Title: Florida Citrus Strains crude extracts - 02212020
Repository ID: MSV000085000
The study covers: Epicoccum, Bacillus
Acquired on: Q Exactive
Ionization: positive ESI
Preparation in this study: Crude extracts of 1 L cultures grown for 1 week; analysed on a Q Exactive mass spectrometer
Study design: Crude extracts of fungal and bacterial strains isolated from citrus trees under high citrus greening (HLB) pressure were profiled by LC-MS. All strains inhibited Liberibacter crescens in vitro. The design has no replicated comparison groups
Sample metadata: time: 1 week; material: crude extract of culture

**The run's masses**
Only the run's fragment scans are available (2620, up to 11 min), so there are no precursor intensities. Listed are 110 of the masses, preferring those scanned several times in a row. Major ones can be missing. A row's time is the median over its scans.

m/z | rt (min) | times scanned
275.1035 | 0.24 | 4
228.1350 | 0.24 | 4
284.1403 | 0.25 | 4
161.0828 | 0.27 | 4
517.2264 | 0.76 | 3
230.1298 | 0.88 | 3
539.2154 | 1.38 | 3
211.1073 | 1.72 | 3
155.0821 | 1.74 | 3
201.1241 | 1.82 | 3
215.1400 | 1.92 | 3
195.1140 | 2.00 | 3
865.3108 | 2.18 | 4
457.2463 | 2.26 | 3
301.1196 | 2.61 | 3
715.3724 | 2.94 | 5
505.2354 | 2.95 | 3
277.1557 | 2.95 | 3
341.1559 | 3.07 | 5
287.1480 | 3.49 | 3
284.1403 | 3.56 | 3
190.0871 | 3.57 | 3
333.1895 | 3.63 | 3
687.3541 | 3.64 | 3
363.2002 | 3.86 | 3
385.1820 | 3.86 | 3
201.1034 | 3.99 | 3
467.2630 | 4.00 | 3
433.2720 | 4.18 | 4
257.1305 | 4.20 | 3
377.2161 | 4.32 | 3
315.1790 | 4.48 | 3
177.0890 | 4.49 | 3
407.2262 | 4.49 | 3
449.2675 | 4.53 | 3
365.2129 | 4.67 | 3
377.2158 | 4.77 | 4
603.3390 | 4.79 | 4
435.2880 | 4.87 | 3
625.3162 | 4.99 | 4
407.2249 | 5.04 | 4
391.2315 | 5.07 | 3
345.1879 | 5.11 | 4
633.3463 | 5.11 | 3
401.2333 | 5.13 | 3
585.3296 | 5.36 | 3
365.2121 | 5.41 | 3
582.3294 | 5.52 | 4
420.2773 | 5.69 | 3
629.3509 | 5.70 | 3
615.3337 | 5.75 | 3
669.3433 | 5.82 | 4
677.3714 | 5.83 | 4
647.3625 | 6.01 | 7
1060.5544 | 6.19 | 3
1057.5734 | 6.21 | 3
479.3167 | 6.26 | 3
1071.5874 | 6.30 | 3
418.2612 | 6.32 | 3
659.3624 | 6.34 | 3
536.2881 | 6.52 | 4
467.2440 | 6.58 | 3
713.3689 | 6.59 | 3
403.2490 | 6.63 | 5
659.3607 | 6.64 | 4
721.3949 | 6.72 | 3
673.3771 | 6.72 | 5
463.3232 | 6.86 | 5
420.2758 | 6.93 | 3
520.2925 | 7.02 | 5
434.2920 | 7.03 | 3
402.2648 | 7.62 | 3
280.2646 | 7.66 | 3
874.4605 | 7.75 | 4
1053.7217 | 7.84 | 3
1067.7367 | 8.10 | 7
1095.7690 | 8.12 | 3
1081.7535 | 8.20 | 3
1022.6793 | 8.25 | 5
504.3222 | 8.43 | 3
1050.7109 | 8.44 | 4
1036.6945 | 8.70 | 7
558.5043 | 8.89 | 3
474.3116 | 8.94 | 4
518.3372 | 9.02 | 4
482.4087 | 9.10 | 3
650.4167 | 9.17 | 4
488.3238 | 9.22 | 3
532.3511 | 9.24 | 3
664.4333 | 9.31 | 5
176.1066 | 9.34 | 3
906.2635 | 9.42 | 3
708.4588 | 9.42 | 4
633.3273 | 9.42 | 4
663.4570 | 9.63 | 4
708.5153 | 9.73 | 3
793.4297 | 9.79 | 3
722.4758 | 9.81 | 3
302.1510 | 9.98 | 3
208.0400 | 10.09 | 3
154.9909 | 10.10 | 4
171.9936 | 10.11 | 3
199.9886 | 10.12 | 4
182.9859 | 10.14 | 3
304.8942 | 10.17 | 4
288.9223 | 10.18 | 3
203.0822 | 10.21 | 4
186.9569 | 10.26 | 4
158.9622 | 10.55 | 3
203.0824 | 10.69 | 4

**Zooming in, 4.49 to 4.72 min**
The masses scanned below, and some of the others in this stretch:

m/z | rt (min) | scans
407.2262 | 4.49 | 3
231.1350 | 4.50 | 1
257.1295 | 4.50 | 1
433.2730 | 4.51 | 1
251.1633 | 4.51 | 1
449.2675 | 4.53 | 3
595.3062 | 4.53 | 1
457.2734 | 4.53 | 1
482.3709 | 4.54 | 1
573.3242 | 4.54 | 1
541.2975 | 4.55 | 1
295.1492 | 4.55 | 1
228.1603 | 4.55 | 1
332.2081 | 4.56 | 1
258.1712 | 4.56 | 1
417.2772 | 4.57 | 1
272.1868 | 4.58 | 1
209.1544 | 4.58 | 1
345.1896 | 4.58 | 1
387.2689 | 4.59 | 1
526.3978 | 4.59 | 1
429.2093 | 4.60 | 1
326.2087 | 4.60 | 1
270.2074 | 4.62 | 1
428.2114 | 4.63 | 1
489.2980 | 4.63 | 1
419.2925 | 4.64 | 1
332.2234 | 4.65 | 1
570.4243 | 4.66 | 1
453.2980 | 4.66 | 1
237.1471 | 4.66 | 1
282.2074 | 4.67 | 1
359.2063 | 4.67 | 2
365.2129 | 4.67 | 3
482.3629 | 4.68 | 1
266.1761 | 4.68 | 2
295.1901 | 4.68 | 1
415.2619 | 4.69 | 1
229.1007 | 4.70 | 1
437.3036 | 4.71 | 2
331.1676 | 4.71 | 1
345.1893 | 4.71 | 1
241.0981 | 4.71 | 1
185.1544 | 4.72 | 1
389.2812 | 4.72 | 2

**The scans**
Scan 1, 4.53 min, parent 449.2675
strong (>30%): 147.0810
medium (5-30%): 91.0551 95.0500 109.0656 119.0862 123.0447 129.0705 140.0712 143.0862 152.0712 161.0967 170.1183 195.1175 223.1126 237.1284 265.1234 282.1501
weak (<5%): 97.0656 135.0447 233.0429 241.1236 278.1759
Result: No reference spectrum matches. Formula candidates: C24H37N2O6+ 0.09. By mass alone: 170.1183 C9H16NO2+, 152.0712 C8H10NO2+, 143.0862 C11H11+, 140.0712 C7H10NO2+, 129.0705 C10H9+, 123.0447 C7H7O2+, 119.0862 C9H11+, 109.0656 C7H9O+, 95.0500 C6H7O+, 91.0551 C7H7+.

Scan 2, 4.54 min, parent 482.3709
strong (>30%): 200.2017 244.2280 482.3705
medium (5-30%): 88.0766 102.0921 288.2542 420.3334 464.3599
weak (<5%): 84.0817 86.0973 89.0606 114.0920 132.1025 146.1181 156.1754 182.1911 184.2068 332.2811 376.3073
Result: Tentative composition C24H52NO8+. (p = 0.89).
Peak assignments:
  482.3705: precursor
  464.3599: C24H50NO7+
  420.3334: C22H46NO6+
  376.3073: C20H42NO5+
  288.2542: C16H34NO3+
  244.2280: C14H30NO2+
  200.2017: C12H26NO+
  156.1754: C10H22N+
  146.1181: C7H16NO2+
  132.1025: C6H14NO2+
  102.0921: C5H12NO+
  89.0606: C4H9O2+
  88.0766: C4H10NO+

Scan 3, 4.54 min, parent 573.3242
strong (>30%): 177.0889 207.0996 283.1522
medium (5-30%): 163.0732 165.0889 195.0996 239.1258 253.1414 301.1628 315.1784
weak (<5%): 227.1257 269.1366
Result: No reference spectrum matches. Formula candidates: C31H50NaO6S+ 0.18.

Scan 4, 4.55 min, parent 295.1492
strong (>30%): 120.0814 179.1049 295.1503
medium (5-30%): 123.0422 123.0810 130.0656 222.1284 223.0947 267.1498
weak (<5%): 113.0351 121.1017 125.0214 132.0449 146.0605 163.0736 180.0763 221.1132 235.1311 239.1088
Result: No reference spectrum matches. No confident formula. By mass alone: 130.0656 C9H8N+, 123.0810 C8H11O+, 120.0814 C8H10N+. Commonly read as 120.0814 (phenylalanine immonium), though other structures fit.

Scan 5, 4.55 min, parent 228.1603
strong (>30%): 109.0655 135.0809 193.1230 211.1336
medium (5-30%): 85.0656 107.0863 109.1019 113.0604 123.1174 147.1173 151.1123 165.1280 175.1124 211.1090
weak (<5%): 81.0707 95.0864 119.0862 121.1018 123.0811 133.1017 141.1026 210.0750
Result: Composition C12H22NO3+; not identified further. (p = 1.00).
Peak assignments:
  211.1336: C12H19O3+
  193.1230: C12H17O2+
  175.1124: C12H15O+
  165.1280: C11H17O+
  151.1123: C10H15O+
  147.1173: C11H15+
  135.0809: C9H11O+
  123.1174: C9H15+
  113.0604: C6H9O2+
  109.1019: C8H13+
  109.0655: C7H9O+
  107.0863: C8H11+
  85.0656: C5H9O+

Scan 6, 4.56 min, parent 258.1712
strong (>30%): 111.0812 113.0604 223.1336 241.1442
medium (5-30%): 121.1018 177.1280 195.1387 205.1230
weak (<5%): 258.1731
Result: Composition C13H24NO4+; not identified further. (p = 1.00). Class: Lactones.
Peak assignments:
  258.1731: precursor
  241.1442: C13H21O4+
  223.1336: C13H19O3+
  205.1230: C13H17O2+
  195.1387: C12H19O2+
  177.1280: C12H17O+
  121.1018: C9H13+
  113.0604: C6H9O2+
  111.0812: C7H11O+

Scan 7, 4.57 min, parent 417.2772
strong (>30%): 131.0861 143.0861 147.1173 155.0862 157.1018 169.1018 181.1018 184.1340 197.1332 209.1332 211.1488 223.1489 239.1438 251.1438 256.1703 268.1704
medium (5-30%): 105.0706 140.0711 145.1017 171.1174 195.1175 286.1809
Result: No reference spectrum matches. Formula candidates: C24H37N2O4+ 0.49. By mass alone: 171.1174 C13H15+, 169.1018 C13H13+, 157.1018 C12H13+, 155.0862 C12H11+, 147.1173 C11H15+, 145.1017 C11H13+, 143.0861 C11H11+, 140.0711 C7H10NO2+, 131.0861 C10H11+, 105.0706 C8H9+.

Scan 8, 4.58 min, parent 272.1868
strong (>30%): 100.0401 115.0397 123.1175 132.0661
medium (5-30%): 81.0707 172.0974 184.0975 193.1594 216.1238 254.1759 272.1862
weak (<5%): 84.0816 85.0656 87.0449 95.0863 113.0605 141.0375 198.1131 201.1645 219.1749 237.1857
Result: Likely formula C14H25NO4 ([M+H]+, ion C14H26NO4+). (p = 0.99). Class: Fatty Acyls.
Structure candidates for C14H25NO4 [M+H]+, most likely first:
  COC(=O)CCC(=O)N1C(C)(C)CC(O)CC1(C)C (in silico) (0.18)
  COC(=O)CCC(=O)OC1CC(C)(C)NC(C)(C)C1 (0.03)
  other (0.79)
Peak assignments:
  272.1862: precursor
  254.1759: C14H24NO3+
  216.1238: C10H18NO4+
  193.1594: C13H21O+
  184.0975: C9H14NO3+
  172.0974: C8H14NO3+
  132.0661: C5H10NO3+
  123.1175: C9H15+
  115.0397: C5H7O3+
  113.0605: C6H9O2+
  100.0401: C4H6NO2+
  95.0863: C7H11+
  87.0449: C4H7O2+
  84.0816: C5H10N+
  81.0707: C6H9+

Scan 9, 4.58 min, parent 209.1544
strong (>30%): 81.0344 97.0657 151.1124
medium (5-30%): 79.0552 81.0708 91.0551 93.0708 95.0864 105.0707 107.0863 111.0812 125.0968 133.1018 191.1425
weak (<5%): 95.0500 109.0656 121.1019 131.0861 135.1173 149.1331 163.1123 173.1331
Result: Composition C13H21O2+; not identified further. (p = 1.00).
Peak assignments:
  173.1331: C13H17+
  163.1123: C11H15O+
  151.1124: C10H15O+
  149.1331: C11H17+
  135.1173: C10H15+
  133.1018: C10H13+
  131.0861: C10H11+
  125.0968: C8H13O+
  111.0812: C7H11O+
  107.0863: C8H11+
  105.0707: C8H9+
  97.0657: C6H9O+
  95.0864: C7H11+
  93.0708: C7H9+
  91.0551: C7H7+
  81.0708: C6H9+
  81.0344: C5H5O+
  79.0552: C6H7+

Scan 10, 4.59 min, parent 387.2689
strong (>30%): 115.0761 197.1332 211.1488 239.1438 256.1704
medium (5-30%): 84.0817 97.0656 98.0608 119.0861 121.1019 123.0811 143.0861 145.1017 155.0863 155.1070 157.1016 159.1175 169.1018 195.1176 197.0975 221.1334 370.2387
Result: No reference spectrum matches. Formula candidates: C20H39N2O3S+ 0.76. Top candidate: [M+H]+ of C20H38N2O3S. Assuming C20H39N2O3S+: assigned ions: 239.1438 C9H23N2O3S+, 221.1334 C9H21N2O2S+, 211.1488 C16H19+, 197.1332 C15H17+, 197.0975 C14H13O+, 169.1018 C13H13+, 159.1175 C12H15+, 157.1016 C12H13+, 155.1070 C9H15O2+, 155.0863 C12H11+, 145.1017 C11H13+, 143.0861 C11H11+, 123.0811 C8H11O+, 121.1019 C9H13+, 119.0861 C9H11+, 115.0761 C6H11O2+, 98.0608 C5H8NO+, 97.0656 C6H9O+, 84.0817 C5H10N+.

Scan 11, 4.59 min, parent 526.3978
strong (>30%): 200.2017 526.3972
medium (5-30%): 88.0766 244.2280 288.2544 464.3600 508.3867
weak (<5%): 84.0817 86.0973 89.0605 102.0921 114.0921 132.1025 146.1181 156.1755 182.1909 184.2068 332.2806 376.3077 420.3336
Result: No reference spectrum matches. Formula candidates: C26H56NO9+ 0.81. Top candidate: [M+H]+ of C26H55NO9. Assuming C26H56NO9+: peaks explained: 508.3867 C26H54NO8+, 464.3600 C24H50NO7+, 420.3336 C22H46NO6+, 376.3077 C20H42NO5+, 332.2806 C18H38NO4+, 288.2544 C16H34NO3+, 244.2280 C14H30NO2+, 200.2017 C12H26NO+, 184.2068 C12H26N+, 156.1755 C10H22N+, 146.1181 C7H16NO2+, 132.1025 C6H14NO2+, 114.0921 C6H12NO+, 102.0921 C5H12NO+, 89.0605 C4H9O2+, 88.0766 C4H10NO+, 86.0973 C5H12N+, 84.0817 C5H10N+. Neutral losses: H2O to 508.3867.

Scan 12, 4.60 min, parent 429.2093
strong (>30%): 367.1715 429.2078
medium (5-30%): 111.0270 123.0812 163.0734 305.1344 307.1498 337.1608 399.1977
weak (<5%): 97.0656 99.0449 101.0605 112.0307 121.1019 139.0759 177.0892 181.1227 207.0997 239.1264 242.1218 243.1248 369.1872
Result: Tentative composition C15H30N6NaO7+. Another ion of the same compound would help confirm this. (p = 0.73).
Peak assignments:
  429.2078: precursor
  399.1977: C14H28N6NaO6+
  367.1715: C13H24N6NaO5+
  337.1608: C12H22N6NaO4+
  123.0812: C8H11O+
  121.1019: C9H13+
  99.0449: C5H7O2+

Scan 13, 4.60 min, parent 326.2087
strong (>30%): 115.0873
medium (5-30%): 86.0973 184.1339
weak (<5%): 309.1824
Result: Likely formula C16H27N3O4 ([M+H]+, ion C16H28N3O4+). (p = 0.86). Class: Carboxylic acids and derivatives.
Peak assignments:
  184.1339: C10H18NO2+
  115.0873: C5H11N2O+
  86.0973: C5H12N+

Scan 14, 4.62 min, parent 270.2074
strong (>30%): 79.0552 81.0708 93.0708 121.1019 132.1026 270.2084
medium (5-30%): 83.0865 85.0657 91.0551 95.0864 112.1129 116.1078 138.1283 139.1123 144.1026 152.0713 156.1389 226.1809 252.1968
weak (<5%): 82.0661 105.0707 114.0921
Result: Composition C15H28NO3+; not identified further. (p = 0.99).
Peak assignments:
  270.2084: precursor
  252.1968: C15H26NO2+
  226.1809: C13H24NO2+
  156.1389: C9H18NO+
  144.1026: C7H14NO2+
  139.1123: C9H15O+
  138.1283: C9H16N+
  132.1026: C6H14NO2+
  121.1019: C9H13+
  116.1078: C6H14NO+
  114.0921: C6H12NO+
  112.1129: C7H14N+
  105.0707: C8H9+
  95.0864: C7H11+
  93.0708: C7H9+
  91.0551: C7H7+
  85.0657: C5H9O+
  83.0865: C6H11+
  82.0661: C5H8N+
  81.0708: C6H9+
  79.0552: C6H7+

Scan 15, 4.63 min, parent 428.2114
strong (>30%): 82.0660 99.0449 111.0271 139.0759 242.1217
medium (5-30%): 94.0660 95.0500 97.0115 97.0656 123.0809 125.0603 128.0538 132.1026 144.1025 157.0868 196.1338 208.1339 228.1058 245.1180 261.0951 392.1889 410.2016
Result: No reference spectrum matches. Formula candidates: C21H34NO6S+ 0.89. Top candidate: [M+H]+ of C21H33NO6S. Assuming C21H34NO6S+: assigned ions: 410.2016 C21H32NO5S+, 245.1180 C15H17O3+, 242.1217 C12H20NO2S+, 228.1058 C11H18NO2S+, 208.1339 C12H18NO2+, 196.1338 C11H18NO2+, 157.0868 C8H13O3+, 144.1025 C7H14NO2+, 139.0759 C8H11O2+, 132.1026 C6H14NO2+, 128.0538 C6H10NS+, 125.0603 C7H9O2+, 123.0809 C8H11O+, 111.0271 C6H7S+, 99.0449 C5H7O2+, 97.0656 C6H9O+, 97.0115 C5H5S+, 95.0500 C6H7O+, 94.0660 C6H8N+, 82.0660 C5H8N+.

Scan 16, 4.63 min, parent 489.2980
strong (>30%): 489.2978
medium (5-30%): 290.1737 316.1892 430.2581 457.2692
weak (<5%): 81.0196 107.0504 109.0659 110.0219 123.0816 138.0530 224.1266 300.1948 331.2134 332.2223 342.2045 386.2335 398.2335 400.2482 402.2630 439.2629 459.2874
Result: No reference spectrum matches. No confident formula. By mass alone: 123.0816 C8H11O+, 109.0659 C7H9O+.

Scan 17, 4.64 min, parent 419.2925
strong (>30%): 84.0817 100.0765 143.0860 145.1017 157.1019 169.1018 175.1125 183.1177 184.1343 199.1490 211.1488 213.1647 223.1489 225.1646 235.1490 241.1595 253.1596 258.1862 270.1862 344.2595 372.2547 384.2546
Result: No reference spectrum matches. Formula candidates: C24H39N2O4+ 0.70. Top candidate: [M+H]+ of C24H38N2O4. Assuming C24H39N2O4+: fragments: 384.2546 C24H34NO3+, 372.2547 C23H34NO3+, 344.2595 C22H34NO2+, 270.1862 C18H24NO+, 258.1862 C17H24NO+, 241.1595 C17H21O+, 225.1646 C17H21+, 223.1489 C17H19+, 213.1647 C16H21+, 211.1488 C16H19+, 199.1490 C15H19+, 184.1343 C10H18NO2+, 183.1177 C14H15+, 175.1125 C12H15O+, 169.1018 C13H13+, 157.1019 C12H13+, 145.1017 C11H13+, 143.0860 C11H11+, 100.0765 C5H10NO+, 84.0817 C5H10N+. Neutral losses: H2O + NH3 to 384.2546, C2H5NO2 to 344.2595.

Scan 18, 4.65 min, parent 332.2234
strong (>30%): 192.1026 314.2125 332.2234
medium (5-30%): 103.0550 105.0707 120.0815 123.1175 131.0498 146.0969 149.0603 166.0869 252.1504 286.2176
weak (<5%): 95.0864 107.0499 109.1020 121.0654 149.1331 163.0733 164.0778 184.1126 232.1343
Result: Composition C20H30NO3+; not identified further. (p = 0.99).
Peak assignments:
  332.2234: precursor
  314.2125: C20H28NO2+
  286.2176: C19H28NO+
  232.1343: C14H18NO2+
  192.1026: C11H14NO2+
  184.1126: C13H14N+
  166.0869: C9H12NO2+
  149.1331: C11H17+
  149.0603: C9H9O2+
  146.0969: C10H12N+
  131.0498: C9H7O+
  123.1175: C9H15+
  121.0654: C8H9O+
  120.0815: C8H10N+
  109.1020: C8H13+
  107.0499: C7H7O+
  105.0707: C8H9+
  103.0550: C8H7+
  95.0864: C7H11+

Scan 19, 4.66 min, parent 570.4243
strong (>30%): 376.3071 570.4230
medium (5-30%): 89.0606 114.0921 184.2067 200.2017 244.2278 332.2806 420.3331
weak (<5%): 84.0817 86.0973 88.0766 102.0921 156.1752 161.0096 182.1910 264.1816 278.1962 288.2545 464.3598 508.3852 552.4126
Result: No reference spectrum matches. Formula candidates: C28H60NO10+ 0.67. Assuming C28H60NO10+: peaks explained: 552.4126 C28H58NO9+, 420.3331 C22H46NO6+, 376.3071 C20H42NO5+, 332.2806 C18H38NO4+, 288.2545 C16H34NO3+, 244.2278 C14H30NO2+, 200.2017 C12H26NO+, 184.2067 C12H26N+, 182.1910 C12H24N+, 161.0096 C5H5O6+, 156.1752 C10H22N+, 114.0921 C6H12NO+, 89.0606 C4H9O2+, 88.0766 C4H10NO+, 86.0973 C5H12N+, 84.0817 C5H10N+.

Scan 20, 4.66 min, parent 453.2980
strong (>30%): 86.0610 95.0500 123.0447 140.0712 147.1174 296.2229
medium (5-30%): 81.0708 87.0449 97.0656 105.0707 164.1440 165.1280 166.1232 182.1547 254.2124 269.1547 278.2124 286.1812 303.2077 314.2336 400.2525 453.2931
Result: Tentative composition C24H41N2O6+. (p = 0.81).
Peak assignments:
  453.2931: precursor
  314.2336: C17H32NO4+
  303.2077: C18H27N2O2+
  296.2229: C17H30NO3+
  278.2124: C17H28NO2+
  254.2124: C15H28NO2+
  182.1547: C11H20NO+
  166.1232: C10H16NO+
  165.1280: C11H17O+
  164.1440: C11H18N+
  147.1174: C11H15+
  140.0712: C7H10NO2+
  123.0447: C7H7O2+
  105.0707: C8H9+
  97.0656: C6H9O+
  95.0500: C6H7O+
  87.0449: C4H7O2+
  86.0610: C4H8NO+
  81.0708: C6H9+

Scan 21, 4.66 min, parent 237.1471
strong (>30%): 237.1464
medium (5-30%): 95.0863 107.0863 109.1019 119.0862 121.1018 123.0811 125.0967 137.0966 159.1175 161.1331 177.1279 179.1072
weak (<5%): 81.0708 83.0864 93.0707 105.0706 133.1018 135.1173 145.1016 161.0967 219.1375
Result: Tentative composition C12H22NaO3+. (p = 0.59).
Peak assignments:
  237.1464: precursor
  219.1375: C12H20NaO2+
  177.1279: C12H17O+
  161.1331: C12H17+
  159.1175: C12H15+
  145.1016: C11H13+
  137.0966: C9H13O+
  135.1173: C10H15+
  133.1018: C10H13+
  125.0967: C8H13O+
  123.0811: C8H11O+
  121.1018: C9H13+
  119.0862: C9H11+
  109.1019: C8H13+
  107.0863: C8H11+
  105.0706: C8H9+
  95.0863: C7H11+
  93.0707: C7H9+
  83.0864: C6H11+
  81.0708: C6H9+

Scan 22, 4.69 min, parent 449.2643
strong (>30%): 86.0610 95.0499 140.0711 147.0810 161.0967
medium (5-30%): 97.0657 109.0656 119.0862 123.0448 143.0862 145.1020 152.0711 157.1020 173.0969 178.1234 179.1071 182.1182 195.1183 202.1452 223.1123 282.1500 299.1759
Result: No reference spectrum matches. No confident formula. By mass alone: 157.1020 C12H13+, 152.0711 C8H10NO2+, 145.1020 C11H13+, 143.0862 C11H11+, 140.0711 C7H10NO2+, 123.0448 C7H7O2+, 119.0862 C9H11+, 109.0656 C7H9O+, 97.0657 C6H9O+, 95.0499 C6H7O+, 86.0610 C4H8NO+.

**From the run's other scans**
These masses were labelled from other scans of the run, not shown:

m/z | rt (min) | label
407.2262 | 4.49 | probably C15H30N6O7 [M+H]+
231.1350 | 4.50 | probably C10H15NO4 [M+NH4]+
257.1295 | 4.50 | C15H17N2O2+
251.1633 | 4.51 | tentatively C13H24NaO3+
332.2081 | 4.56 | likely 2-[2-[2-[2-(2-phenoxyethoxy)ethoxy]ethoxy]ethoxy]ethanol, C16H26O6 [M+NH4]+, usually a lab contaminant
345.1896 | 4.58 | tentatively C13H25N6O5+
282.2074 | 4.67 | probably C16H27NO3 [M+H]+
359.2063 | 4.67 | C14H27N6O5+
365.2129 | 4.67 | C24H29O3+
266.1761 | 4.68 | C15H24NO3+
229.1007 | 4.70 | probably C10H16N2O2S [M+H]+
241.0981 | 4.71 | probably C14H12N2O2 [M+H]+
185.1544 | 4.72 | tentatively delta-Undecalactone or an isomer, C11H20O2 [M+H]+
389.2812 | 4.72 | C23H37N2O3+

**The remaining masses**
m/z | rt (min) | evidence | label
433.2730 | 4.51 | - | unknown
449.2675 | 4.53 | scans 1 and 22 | unknown
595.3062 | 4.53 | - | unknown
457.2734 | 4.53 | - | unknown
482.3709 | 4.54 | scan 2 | tentatively C24H52NO8+, in a PEG-type series, so probably a contaminant
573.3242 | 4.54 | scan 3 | unknown
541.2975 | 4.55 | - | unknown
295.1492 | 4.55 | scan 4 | unknown
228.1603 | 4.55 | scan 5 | C12H22NO3+
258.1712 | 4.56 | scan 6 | C13H24NO4+
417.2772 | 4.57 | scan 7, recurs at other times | unknown (perhaps background, or a peak's tail)
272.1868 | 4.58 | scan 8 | probably C14H25NO4 [M+H]+
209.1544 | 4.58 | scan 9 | C13H21O2+
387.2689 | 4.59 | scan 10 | unknown
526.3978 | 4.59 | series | likely a PEG-type polymer or detergent, in a series with steps of C2H4O
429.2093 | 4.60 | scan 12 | tentatively C15H30N6NaO7+
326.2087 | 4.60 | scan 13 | probably C16H27N3O4 [M+H]+
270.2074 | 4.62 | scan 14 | C15H28NO3+
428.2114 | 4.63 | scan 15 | unknown
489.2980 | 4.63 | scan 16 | unknown
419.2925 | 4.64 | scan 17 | unknown
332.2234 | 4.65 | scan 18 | C20H30NO3+
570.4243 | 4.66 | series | likely a PEG-type polymer or detergent, in a series with steps of C2H4O
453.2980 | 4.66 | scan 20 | tentatively C24H41N2O6+
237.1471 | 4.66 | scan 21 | tentatively C12H22NaO3+
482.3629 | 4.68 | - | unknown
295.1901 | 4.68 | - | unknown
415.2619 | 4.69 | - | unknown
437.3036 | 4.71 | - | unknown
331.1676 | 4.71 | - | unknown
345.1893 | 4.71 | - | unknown